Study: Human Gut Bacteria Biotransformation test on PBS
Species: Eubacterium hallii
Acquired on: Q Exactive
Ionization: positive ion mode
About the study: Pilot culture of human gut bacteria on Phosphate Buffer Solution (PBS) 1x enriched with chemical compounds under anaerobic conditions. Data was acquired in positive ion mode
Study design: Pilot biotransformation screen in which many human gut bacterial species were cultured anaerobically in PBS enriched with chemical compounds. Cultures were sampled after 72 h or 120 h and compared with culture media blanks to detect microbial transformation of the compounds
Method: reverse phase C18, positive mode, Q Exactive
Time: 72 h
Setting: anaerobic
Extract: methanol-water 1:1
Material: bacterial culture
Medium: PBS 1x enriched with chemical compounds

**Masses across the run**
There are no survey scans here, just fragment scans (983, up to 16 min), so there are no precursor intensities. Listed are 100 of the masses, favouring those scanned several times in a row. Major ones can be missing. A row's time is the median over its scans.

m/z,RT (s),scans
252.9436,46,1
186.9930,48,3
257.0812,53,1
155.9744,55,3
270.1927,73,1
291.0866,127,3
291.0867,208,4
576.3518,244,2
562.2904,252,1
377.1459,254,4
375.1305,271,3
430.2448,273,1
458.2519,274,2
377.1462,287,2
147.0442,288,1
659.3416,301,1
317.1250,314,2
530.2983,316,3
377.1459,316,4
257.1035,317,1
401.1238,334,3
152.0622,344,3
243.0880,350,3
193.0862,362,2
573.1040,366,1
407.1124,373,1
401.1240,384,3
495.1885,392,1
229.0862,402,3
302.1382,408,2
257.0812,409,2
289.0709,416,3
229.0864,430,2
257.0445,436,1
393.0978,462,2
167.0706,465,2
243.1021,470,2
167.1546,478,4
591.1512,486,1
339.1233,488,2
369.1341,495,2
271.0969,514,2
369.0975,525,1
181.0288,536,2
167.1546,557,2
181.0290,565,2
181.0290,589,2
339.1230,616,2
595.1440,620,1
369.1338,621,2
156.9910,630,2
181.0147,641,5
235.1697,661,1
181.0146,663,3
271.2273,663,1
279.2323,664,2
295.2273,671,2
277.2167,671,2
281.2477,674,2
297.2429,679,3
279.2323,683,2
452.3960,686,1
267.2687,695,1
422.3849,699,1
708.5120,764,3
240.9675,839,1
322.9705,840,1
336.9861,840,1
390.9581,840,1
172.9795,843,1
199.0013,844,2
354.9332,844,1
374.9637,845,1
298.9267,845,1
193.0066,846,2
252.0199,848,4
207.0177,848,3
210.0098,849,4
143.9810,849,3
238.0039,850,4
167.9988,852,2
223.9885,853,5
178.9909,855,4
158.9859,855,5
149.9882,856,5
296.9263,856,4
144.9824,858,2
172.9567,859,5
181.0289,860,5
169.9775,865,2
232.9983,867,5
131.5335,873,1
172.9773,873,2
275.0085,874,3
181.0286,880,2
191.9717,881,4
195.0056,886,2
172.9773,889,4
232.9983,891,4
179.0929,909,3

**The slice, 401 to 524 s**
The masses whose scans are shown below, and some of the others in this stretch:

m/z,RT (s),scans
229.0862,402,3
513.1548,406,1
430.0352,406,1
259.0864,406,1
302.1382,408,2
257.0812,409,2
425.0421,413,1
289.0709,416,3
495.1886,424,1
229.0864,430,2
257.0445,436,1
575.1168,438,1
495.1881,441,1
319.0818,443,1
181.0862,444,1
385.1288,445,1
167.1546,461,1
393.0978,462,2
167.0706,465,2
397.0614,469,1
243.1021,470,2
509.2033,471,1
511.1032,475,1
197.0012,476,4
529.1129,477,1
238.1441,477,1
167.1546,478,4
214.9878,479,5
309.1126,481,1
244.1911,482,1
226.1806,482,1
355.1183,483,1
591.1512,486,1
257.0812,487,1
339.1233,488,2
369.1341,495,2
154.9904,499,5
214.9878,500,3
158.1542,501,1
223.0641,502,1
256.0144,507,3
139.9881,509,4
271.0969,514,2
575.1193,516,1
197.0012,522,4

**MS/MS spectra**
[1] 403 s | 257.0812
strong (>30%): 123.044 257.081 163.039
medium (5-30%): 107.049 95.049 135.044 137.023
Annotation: Neutral formula C15H12O4 ([M+H]+); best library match Dihydrodaidzein, SMILES O=C1c2ccc(O)cc2OCC1c1ccc(O)cc1. Stereochemistry is not determined.
Peaks: 95.049 = C6H7O+ from *c1ccc(O)cc1 | 107.049 = C7H7O+ | 123.044 = C7H7O2+ | 135.044 = C8H7O2+ | 137.023 = C7H5O3+ | 163.039 = C9H7O3+ from *C1COc2cc(O)ccc2C1=O | 257.081 = precursor

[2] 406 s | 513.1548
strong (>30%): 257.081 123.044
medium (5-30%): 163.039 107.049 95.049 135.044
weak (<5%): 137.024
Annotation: Elutes with scan 1, and together they fit one molecule, C15H12O4, as [M+H]+ there and [2M+H]+ here. The ion is then C30H25O8+.
Peaks: 95.049 = C6H7O+ | 107.049 = C7H7O+ | 123.044 = C7H7O2+ | 135.044 = C8H7O2+ | 137.024 = C7H5O3+ | 163.039 = C9H7O3+ | 257.081 = C15H13O4+

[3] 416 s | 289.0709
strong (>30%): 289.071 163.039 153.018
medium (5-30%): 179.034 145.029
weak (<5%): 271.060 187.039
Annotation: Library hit: Eriodictyol; C15H12O6; [M+H]+; O=C1CC(c2ccc(O)c(O)c2)Oc2cc(O)cc(O)c21. Could also be O=C1c2cc(O)cc(O)c2OCC1c1ccc(O)c(O)c1. Compound class: Flavonoids.
Peaks: 145.029 = C9H5O2+ | 153.018 = C7H5O4+ | 163.039 = C9H7O3+ | 179.034 = C9H7O4+ | 187.039 = C11H7O3+ | 271.060 = C15H11O5+ (loss of H2O) | 289.071 = precursor

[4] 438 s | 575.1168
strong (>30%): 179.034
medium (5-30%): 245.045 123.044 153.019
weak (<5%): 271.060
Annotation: Ion formula C30H23O12+; adduct and structure open. (p = 0.97). Likely class: Flavonoids.
Peaks: 123.044 = C7H7O2+ | 153.019 = C7H5O4+ | 179.034 = C9H7O4+ | 245.045 = C13H9O5+ | 271.060 = C15H11O5+

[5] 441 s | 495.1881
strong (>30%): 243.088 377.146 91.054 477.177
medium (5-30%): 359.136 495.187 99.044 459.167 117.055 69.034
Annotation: Likely formula C25H26N4O7 ([M+H]+, ion C25H27N4O7+). (p = 0.95). Likely class: Pteridines and derivatives.
Peaks: 69.034 = C4H5O+ | 91.054 = C7H7+ | 99.044 = C5H7O2+ | 117.055 = C5H9O3+ | 243.088 = C12H11N4O2+ | 359.136 = C17H19N4O5+ | 377.146 = C17H21N4O6+ | 459.167 = C25H23N4O5+ (loss of 2 H2O) | 477.177 = C25H25N4O6+ (loss of H2O) | 495.187 = precursor
Structure candidates for C25H26N4O7 [M+H]+, most likely first: Cc1cc2nc3c(=O)[nH]c(=O)nc-3n(CC(O)C(O)C(O)COC(=O)Cc3ccccc3)c2cc1C (in silico) (13%) | none of these (87%)

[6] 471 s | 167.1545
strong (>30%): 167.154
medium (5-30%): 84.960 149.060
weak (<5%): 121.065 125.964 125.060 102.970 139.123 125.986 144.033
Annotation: Best ion formula, uncertain: C10H19N2+. The call may need more than this one scan.

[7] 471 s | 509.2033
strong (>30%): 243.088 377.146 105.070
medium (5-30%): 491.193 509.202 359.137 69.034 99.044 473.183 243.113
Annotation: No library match. Formula candidates: C26H29N4O7+, score 0.25. Neutral losses: H2O to 491.193.

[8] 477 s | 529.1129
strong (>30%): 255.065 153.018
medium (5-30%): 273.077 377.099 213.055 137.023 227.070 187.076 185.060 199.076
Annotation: Best ion formula, uncertain: C29H21O10+. This ion alone may not settle the call. (p = 0.83).
Peaks: 137.023 = C7H5O3+ | 153.018 = C7H5O4+ | 185.060 = C12H9O2+ | 187.076 = C12H11O2+ | 199.076 = C13H11O2+ | 213.055 = C13H9O3+ | 227.070 = C14H11O3+ | 255.065 = C15H11O4+ | 273.077 = C15H13O5+

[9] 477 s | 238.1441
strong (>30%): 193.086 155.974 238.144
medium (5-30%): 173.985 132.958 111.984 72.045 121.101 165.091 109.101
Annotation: Likely formula C13H19NO3 ([M+H]+, ion C13H20NO3+).

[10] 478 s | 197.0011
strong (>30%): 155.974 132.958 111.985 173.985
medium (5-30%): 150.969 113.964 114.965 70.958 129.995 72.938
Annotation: Likely inorganic or metal-containing ion. (p = 0.80)

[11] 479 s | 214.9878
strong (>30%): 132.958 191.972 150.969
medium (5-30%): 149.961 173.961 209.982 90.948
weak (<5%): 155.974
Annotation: Likely inorganic or metal-containing ion. (p = 0.80)

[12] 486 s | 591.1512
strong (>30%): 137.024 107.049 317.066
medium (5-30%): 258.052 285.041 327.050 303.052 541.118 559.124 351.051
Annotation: Best ion formula, uncertain: C31H27O12+. (p = 0.64).
Peaks: 107.049 = C7H7O+ | 137.024 = C7H5O3+ | 258.052 = C14H10O5+• | 317.066 = C16H13O7+ | 327.050 = C17H11O7+ | 351.051 = C19H11O7+ | 559.124 = C30H23O11+ (loss of CH4O)

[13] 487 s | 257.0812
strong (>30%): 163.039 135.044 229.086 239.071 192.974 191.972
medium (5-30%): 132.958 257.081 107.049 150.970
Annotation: Likely formula C15H12O4 ([M+H]+, ion C15H13O4+). (p = 0.85).
Peaks: 107.049 = C7H7O+ | 135.044 = C8H7O2+ | 163.039 = C9H7O3+ (loss of C6H6O) | 229.086 = C14H13O3+ (loss of CO) | 239.071 = C15H11O3+ (loss of H2O) | 257.081 = precursor
Structure candidates for C15H12O4 [M+H]+, most likely first: 5-hydroxy-3-(4-hydroxyphenyl)-2,3-dihydrochromen-4-one, O=C1c2c(O)cccc2OCC1c1ccc(O)cc1 (7%) | 2-Dehydro-O-desmethylangolensin, C=C(C(=O)c1ccc(O)cc1O)c1ccc(O)cc1 (5%) | none of these (88%)

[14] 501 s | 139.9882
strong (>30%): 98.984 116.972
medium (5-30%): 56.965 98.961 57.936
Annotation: Likely inorganic or metal-containing ion. (p = 0.80)

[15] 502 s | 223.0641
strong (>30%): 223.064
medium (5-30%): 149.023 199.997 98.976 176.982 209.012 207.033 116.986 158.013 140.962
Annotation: Probably not a sample metabolite as such: calcium adduct ion, CaC10H15O3+. (p = 0.56)

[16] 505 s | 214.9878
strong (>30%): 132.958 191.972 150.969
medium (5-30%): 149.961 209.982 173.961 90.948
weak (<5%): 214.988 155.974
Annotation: Likely inorganic or metal-containing ion. (p = 0.80)

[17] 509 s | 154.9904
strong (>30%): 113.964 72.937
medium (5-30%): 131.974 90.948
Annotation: Likely inorganic or metal-containing ion. (p = 0.80)

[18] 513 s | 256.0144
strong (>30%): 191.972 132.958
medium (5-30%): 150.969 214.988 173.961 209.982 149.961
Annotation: Likely inorganic or metal-containing ion. (p = 0.80)

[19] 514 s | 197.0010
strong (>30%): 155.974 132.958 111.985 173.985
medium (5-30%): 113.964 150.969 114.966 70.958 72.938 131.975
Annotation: Likely inorganic or metal-containing ion. (p = 0.80)

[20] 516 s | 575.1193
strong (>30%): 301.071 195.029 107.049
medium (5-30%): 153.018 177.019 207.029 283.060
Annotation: Best ion formula, uncertain: C30H23O12+. (p = 0.76).
Peaks: 107.049 = C7H7O+ | 153.018 = C7H5O4+ | 177.019 = C9H5O4+ | 195.029 = C9H7O5+ | 207.029 = C10H7O5+ | 283.060 = C16H11O5+ | 301.071 = C16H13O6+

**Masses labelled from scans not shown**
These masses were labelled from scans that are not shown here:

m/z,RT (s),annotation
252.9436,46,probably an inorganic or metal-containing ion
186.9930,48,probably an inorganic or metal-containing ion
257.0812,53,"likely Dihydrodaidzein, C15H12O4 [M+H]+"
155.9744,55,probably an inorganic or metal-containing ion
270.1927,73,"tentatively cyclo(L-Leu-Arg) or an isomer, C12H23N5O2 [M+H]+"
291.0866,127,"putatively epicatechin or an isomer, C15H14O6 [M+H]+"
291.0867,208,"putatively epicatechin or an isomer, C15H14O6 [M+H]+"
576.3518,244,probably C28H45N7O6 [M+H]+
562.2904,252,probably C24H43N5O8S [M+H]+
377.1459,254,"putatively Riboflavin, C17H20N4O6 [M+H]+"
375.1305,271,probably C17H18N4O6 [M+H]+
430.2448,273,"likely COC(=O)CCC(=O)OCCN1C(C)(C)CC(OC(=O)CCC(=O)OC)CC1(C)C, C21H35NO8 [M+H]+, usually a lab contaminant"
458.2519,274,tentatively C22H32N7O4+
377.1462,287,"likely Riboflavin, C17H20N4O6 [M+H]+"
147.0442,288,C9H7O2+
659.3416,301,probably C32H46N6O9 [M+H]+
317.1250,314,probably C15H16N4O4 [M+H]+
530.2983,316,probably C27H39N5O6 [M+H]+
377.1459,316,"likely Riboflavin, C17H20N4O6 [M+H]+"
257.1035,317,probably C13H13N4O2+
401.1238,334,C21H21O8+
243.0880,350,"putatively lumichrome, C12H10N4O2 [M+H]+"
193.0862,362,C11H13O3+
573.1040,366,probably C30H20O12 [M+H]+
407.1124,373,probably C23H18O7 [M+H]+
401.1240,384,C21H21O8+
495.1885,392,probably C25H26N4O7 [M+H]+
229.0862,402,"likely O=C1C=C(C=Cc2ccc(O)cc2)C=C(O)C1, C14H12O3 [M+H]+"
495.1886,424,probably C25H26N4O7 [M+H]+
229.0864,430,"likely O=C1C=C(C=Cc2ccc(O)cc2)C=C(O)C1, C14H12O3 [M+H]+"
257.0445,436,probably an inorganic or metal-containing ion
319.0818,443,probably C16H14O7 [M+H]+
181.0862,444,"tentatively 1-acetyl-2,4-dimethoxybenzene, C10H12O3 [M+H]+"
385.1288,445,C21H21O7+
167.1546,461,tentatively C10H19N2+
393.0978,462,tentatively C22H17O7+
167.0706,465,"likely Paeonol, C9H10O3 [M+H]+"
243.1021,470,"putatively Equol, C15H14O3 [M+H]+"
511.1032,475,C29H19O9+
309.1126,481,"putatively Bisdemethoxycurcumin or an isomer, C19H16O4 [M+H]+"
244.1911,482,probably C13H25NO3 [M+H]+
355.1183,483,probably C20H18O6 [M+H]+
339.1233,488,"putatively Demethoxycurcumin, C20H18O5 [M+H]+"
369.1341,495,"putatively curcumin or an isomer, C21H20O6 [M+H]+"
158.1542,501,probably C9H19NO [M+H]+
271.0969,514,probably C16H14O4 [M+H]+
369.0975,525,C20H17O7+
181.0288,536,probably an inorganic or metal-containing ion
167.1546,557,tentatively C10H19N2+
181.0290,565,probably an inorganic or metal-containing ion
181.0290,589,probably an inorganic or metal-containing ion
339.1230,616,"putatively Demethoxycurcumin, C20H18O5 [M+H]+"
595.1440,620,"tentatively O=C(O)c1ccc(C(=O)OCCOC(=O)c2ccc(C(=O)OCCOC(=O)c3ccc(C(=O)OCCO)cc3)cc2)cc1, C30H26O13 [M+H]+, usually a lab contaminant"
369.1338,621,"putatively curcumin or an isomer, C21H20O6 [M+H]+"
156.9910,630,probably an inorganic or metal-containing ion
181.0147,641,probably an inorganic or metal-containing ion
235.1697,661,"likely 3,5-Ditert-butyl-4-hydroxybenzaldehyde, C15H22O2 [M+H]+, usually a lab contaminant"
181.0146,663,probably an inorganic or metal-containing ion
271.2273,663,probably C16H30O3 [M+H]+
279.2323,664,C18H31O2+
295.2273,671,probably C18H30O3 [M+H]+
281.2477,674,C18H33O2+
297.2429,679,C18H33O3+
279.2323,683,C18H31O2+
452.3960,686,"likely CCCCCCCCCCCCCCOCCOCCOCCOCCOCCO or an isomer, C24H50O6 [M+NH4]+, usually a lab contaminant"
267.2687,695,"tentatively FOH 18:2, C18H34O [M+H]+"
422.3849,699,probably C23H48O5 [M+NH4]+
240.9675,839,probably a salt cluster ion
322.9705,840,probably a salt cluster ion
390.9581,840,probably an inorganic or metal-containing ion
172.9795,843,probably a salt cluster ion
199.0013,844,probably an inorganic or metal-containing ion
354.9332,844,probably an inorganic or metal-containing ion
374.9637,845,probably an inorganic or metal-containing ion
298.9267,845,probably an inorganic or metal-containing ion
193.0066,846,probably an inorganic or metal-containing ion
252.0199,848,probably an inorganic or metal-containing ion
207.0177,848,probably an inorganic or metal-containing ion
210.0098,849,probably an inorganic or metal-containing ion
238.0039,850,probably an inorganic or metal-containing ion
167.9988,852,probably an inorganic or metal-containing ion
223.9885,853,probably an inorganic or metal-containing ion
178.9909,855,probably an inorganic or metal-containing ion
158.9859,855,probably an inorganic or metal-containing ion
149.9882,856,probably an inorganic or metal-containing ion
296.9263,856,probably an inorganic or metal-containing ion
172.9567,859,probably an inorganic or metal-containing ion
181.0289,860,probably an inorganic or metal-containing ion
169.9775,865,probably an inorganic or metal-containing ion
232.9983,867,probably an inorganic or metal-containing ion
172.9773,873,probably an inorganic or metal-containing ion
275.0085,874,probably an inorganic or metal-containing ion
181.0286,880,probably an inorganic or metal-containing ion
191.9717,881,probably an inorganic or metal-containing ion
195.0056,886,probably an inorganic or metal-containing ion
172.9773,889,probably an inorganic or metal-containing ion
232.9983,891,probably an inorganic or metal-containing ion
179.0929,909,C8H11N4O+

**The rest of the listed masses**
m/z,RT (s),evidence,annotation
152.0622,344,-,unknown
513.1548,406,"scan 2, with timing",probably [2M+H]+ of the molecule that gives 257.0812 (putatively Dihydrodaidzein)
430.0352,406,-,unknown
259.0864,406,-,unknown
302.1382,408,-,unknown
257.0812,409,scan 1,"putatively Dihydrodaidzein, C15H12O4 [M+H]+"
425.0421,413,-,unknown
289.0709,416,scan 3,"putatively Eriodictyol or an isomer, C15H12O6 [M+H]+"
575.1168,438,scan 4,C30H23O12+
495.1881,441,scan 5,probably C25H26N4O7 [M+H]+
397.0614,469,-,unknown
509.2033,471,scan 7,unknown
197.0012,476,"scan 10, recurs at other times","probably an inorganic or metal-containing ion (perhaps background, or a peak's tail)"
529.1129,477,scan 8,tentatively C29H21O10+
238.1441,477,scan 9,probably C13H19NO3 [M+H]+
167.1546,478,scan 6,tentatively C10H19N2+
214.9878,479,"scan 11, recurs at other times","probably an inorganic or metal-containing ion (perhaps background, or a peak's tail)"
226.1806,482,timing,probably [M+H-H2O]+ of the molecule that gives 244.1911 (C13H25NO3)
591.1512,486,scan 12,tentatively C31H27O12+
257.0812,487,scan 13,probably C15H12O4 [M+H]+
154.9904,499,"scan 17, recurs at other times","probably an inorganic or metal-containing ion (perhaps background, or a peak's tail)"
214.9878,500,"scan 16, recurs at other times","probably an inorganic or metal-containing ion (perhaps background, or a peak's tail)"
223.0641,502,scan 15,probably a calcium adduct ion
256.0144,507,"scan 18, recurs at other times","probably an inorganic or metal-containing ion (perhaps background, or a peak's tail)"
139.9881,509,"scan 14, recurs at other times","probably an inorganic or metal-containing ion (perhaps background, or a peak's tail)"
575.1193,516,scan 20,tentatively C30H23O12+
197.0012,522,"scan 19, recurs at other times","probably an inorganic or metal-containing ion (perhaps background, or a peak's tail)"
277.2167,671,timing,probably [M+H-H2O]+ of the molecule that gives 295.2273 (C18H30O3)
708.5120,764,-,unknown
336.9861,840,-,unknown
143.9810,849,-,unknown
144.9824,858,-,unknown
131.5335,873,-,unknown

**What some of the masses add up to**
- At 409 s, 2 masses probably come from one molecule, putatively Dihydrodaidzein (C15H12O4): 257.0812 [M+H]+ and 513.1548 [2M+H]+.
- At 482 s, 2 masses probably come from one molecule, C13H25NO3: 244.1911 [M+H]+ and 226.1806 [M+H-H2O]+.
- At 671 s, 2 masses probably come from one molecule, C18H30O3: 295.2273 [M+H]+ and 277.2167 [M+H-H2O]+.